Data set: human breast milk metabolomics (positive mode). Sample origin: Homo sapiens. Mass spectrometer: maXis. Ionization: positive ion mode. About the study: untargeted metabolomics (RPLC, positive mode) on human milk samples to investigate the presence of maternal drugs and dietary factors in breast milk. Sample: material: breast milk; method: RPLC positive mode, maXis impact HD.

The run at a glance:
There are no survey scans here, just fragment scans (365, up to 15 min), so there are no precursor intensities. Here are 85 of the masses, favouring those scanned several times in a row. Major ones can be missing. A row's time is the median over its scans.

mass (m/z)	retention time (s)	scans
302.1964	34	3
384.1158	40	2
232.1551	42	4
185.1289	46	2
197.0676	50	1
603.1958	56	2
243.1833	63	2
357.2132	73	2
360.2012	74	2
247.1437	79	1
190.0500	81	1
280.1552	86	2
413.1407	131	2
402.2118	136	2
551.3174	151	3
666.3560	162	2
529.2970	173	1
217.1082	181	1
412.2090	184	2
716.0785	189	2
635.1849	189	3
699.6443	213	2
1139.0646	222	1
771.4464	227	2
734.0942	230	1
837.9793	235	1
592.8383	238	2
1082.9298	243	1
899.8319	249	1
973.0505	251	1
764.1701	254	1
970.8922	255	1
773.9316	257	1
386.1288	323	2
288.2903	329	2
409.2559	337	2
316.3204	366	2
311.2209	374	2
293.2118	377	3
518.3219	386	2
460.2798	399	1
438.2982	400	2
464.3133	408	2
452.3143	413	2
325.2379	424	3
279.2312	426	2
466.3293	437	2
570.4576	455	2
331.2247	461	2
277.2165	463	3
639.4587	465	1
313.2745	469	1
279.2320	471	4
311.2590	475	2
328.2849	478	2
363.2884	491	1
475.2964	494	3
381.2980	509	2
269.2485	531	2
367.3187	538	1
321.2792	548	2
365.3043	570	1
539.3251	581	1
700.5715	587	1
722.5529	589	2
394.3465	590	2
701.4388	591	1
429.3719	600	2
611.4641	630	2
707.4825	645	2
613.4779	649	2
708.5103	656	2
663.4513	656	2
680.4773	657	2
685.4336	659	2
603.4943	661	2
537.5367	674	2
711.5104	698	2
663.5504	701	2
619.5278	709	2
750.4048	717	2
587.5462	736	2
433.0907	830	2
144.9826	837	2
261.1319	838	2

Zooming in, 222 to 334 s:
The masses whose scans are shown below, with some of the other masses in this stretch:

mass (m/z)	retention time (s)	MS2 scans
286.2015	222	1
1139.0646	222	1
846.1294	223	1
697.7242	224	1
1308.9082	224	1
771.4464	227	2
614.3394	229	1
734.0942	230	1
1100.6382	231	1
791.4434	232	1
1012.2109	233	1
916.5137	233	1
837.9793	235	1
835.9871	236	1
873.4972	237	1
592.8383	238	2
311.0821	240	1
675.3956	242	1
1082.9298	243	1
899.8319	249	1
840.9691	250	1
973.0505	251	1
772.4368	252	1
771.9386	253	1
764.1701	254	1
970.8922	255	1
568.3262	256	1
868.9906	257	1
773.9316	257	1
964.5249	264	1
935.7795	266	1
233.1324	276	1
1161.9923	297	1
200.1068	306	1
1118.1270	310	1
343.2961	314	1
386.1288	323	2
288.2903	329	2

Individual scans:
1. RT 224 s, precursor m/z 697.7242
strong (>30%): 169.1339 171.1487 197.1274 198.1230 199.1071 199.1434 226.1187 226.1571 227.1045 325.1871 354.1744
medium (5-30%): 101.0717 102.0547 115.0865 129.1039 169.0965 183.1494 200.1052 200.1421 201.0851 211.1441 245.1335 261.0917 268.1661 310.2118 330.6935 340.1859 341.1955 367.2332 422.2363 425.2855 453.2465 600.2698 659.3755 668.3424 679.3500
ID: Low-mass fragments fit 129.1039 C6H13N2O+, 115.0865 C5H11N2O+, 102.0547 C4H8NO2+, 101.0717 C4H9N2O+.

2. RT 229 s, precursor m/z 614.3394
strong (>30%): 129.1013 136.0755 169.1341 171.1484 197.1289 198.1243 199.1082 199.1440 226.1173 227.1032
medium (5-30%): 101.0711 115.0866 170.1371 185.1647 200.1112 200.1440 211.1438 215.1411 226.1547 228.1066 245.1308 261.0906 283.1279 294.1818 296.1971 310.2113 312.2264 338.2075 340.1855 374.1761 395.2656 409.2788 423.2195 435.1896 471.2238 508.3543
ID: Low-mass fragments fit 115.0866 C5H11N2O+, 101.0711 C4H9N2O+.

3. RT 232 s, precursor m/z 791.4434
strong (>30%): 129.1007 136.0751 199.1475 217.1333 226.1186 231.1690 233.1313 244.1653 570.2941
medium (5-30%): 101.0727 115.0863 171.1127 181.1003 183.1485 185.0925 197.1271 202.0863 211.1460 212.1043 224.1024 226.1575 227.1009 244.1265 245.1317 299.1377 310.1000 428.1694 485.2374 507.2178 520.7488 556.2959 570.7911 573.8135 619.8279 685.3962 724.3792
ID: Low-mass fragments fit 115.0863 C5H11N2O+, 101.0727 C4H9N2O+.

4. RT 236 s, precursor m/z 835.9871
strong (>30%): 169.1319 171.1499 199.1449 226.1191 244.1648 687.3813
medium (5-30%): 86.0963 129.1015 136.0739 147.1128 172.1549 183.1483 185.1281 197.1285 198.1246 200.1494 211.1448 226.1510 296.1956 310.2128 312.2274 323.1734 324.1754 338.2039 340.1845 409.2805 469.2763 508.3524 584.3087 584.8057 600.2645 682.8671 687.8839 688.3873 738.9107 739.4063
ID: Low-mass fragments fit 86.0963 C5H12N+.

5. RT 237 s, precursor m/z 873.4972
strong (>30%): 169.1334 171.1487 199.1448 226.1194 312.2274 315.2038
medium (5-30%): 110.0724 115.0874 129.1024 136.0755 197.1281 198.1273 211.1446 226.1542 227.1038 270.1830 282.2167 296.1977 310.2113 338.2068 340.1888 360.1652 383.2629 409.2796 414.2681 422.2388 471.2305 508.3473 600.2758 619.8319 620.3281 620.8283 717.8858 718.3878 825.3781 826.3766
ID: Low-mass fragments fit 115.0874 C5H11N2O+.

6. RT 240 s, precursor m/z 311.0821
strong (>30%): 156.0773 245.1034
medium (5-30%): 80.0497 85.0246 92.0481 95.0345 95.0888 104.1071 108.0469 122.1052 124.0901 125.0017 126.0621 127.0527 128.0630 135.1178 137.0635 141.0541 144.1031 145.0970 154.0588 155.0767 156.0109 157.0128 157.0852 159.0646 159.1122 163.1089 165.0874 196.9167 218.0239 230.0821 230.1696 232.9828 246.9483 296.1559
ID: [M+H]+ of C12H14N4O4S: Sulfadimethoxine, COc1cc(NS(=O)(=O)c2ccc(N)cc2)nc(OC)n1, or an isomer much like it. Likely class: Benzene and substituted derivatives.
Peak formulas, by exact mass:
  m/z 80.0497 C5H6N+
  m/z 92.0481 C6H6N+
  m/z 108.0469 C3H10NOS+
  m/z 135.1178 C10H15+
  m/z 141.0541 C7H9O3+
  m/z 156.0109 C6H6NO2S+
  m/z 156.0773 C6H10N3O2+
  m/z 159.0646 C7H11O4+
  m/z 218.0239 C6H8N3O4S+ (C6H7N lost)
  m/z 245.1034 C12H13N4O2+ (H2O2S lost)
Chance of each structure for C12H14N4O4S [M+H]+:
  Sulfadimethoxine, COc1cc(NS(=O)(=O)c2ccc(N)cc2)nc(OC)n1 (47%)
  Sulfadoxine, COc1ncnc(NS(=O)(=O)c2ccc(N)cc2)c1OC (23%)
  sulphamoprine, COc1cc(OC)nc(NS(=O)(=O)c2ccc(N)cc2)n1 (22%)
  other (8%)

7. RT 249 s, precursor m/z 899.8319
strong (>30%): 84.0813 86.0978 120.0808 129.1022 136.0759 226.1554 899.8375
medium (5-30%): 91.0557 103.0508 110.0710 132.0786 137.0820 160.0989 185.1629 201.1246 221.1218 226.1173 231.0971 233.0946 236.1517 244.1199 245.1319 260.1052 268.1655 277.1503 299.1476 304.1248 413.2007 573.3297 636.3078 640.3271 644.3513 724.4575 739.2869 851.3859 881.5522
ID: Low-mass fragments fit 86.0978 C5H12N+, 84.0813 C5H10N+.

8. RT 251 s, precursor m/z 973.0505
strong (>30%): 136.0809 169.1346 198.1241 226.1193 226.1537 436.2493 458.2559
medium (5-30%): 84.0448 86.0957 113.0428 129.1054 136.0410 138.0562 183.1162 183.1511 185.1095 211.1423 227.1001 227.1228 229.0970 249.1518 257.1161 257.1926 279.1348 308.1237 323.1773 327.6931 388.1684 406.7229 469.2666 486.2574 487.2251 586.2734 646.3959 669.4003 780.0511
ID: Low-mass fragments fit 86.0957 C5H12N+, 84.0448 C4H6NO+.

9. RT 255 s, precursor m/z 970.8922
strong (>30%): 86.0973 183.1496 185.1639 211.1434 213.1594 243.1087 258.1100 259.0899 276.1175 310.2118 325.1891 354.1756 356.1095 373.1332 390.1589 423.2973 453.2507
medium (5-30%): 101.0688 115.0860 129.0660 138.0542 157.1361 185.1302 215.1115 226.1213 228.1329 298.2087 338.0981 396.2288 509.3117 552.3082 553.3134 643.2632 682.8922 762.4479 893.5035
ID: Low-mass fragments fit 115.0860 C5H11N2O+, 86.0973 C5H12N+.

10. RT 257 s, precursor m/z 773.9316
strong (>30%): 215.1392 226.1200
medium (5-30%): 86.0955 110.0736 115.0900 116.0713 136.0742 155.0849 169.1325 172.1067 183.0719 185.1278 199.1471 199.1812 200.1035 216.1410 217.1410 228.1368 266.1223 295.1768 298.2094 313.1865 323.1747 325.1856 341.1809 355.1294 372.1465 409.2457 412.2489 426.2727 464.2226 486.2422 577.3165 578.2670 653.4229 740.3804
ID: Low-mass fragments fit 116.0713 C5H10NO2+, 86.0955 C5H12N+.

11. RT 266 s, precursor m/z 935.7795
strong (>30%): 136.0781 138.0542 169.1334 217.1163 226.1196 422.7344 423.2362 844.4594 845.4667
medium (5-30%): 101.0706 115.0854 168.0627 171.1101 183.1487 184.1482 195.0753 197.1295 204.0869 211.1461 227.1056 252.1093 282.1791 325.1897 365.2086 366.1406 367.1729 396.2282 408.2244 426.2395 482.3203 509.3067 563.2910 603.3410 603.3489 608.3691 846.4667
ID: Low-mass fragments fit 115.0854 C5H11N2O+, 101.0706 C4H9N2O+.

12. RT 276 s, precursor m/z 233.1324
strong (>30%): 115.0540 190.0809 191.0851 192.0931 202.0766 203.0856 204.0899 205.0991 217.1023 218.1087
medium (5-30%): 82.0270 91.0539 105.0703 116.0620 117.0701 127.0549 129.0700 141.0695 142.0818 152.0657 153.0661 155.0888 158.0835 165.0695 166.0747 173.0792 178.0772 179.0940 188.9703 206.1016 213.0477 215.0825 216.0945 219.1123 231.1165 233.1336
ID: Ion formula C18H17+; adduct and structure open. Likely class: Dibenzocycloheptenes.
Peak formulas, by exact mass:
  m/z 91.0539 C7H7+
  m/z 105.0703 C8H9+
  m/z 115.0540 C9H7+
  m/z 117.0701 C9H9+
  m/z 127.0549 C10H7+
  m/z 129.0700 C10H9+
  m/z 141.0695 C11H9+ (C7H8 lost)
  m/z 165.0695 C13H9+ (C5H8 lost)
  m/z 191.0851 C15H11+ (C3H6 lost)
  m/z 203.0856 C16H11+ (C2H6 lost)
  m/z 217.1023 C17H13+ (CH4 lost)
  m/z 233.1336 precursor

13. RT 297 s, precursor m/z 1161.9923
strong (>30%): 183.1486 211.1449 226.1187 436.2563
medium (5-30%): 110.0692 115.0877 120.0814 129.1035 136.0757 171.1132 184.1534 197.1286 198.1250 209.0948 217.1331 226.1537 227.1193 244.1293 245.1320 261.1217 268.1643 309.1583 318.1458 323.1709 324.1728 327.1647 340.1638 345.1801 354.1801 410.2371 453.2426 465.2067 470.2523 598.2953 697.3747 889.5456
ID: Low-mass fragments fit 120.0814 C8H10N+, 115.0877 C5H11N2O+.

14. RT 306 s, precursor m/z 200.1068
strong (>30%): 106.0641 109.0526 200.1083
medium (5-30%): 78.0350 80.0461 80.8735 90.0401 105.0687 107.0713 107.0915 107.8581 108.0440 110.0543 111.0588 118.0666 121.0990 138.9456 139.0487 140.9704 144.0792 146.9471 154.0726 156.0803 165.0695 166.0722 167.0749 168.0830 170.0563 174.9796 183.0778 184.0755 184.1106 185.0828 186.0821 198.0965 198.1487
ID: Ion C13H14NO+, likely [M+H]+ of C13H13NO; structure open.
Peak formulas, by exact mass:
  m/z 78.0350 C5H4N+
  m/z 105.0687 C8H9+ (C5H5NO lost)
  m/z 106.0641 C7H8N+ (C6H6O lost)
  m/z 108.0440 C6H6NO+ (C7H8 lost)
  m/z 118.0666 C8H8N+ (C5H6O lost)
  m/z 156.0803 C11H10N+ (C2H4O lost)
  m/z 165.0695 C13H9+ (H2O + NH3 lost)
  m/z 184.0755 C12H10NO+ (CH4 lost)
  m/z 200.1083 precursor

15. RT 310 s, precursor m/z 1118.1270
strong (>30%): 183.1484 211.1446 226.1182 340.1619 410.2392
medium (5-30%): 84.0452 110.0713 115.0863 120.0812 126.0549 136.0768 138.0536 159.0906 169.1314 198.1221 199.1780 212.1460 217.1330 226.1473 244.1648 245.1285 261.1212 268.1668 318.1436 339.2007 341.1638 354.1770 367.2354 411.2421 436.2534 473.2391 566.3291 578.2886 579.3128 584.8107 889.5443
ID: Low-mass fragments fit 120.0812 C8H10N+, 115.0863 C5H11N2O+, 84.0452 C4H6NO+.

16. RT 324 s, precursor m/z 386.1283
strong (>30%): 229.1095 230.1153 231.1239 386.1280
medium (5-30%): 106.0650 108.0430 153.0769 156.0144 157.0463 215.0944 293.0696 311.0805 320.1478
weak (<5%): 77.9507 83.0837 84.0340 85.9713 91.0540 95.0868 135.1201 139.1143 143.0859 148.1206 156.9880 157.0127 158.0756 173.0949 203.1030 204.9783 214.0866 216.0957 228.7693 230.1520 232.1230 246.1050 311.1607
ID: Ion C18H20N5O3S+, likely [M+H]+ of C18H19N5O3S; structure open. Likely class: Benzene and substituted derivatives.
Peak formulas, by exact mass:
  m/z 85.9713 C2NOS+
  m/z 91.0540 C7H7+
  m/z 95.0868 C7H11+
  m/z 106.0650 C7H8N+
  m/z 153.0769 C6H9N4O+
  m/z 158.0756 C6H12N3S+
  m/z 229.1095 C12H13N4O+
  m/z 231.1239 C12H15N4O+
  m/z 386.1280 precursor
Chance of each structure for C18H19N5O3S [M+H]+:
  Nc1ccc(S(=O)(=O)Nc2nc3ccccc3nc2N2CCOCC2)cc1 (11%)
  other (89%)

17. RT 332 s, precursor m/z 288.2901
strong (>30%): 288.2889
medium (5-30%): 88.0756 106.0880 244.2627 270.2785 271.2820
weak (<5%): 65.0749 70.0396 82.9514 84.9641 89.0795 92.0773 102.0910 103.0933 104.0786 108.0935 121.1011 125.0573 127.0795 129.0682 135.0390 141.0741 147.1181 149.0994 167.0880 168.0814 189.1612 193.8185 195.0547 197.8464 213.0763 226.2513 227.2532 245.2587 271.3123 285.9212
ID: Ion formula C17H38NO2+; adduct and structure open.
Peak formulas, by exact mass:
  m/z 88.0756 C4H10NO+
  m/z 102.0910 C5H12NO+
  m/z 106.0880 C4H12NO2+
  m/z 121.1011 C9H13+
  m/z 226.2513 C15H32N+ (C2H6O2 lost)
  m/z 244.2627 C15H34NO+ (C2H4O lost)
  m/z 270.2785 C17H36NO+ (H2O lost)
  m/z 288.2889 precursor
Chance of each structure for C17H34O2 [M+NH4]+:
  Methyl hexadecanoate, CCCCCCCCCCCCCCCC(=O)OC (28%)
  FA 17:0, CCCCCCCCCCCCCCCCC(=O)O (6%)
  other (66%)

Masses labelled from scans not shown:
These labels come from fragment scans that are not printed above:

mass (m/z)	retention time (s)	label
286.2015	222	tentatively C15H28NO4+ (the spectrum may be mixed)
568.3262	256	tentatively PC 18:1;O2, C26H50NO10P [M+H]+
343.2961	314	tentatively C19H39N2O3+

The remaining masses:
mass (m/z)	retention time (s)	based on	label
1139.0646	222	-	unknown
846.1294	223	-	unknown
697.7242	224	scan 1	unknown
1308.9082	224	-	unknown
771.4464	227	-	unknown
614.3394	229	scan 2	unknown
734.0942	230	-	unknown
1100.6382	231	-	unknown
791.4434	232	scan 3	unknown
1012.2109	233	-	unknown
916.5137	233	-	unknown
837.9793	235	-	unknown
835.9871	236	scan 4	unknown
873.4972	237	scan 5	unknown
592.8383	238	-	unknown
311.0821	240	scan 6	Sulfadimethoxine or an isomer, C12H14N4O4S [M+H]+, often an added standard
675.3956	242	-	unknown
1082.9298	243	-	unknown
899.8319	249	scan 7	unknown
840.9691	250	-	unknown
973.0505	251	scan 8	unknown
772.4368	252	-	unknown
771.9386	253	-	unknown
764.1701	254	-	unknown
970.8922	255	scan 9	unknown
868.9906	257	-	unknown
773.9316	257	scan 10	unknown
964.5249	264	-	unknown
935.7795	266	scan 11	unknown
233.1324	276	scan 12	C18H17+
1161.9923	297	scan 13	unknown
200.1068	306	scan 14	probably C13H13NO [M+H]+
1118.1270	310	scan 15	unknown
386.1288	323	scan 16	probably C18H19N5O3S [M+H]+
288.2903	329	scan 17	C17H38NO2+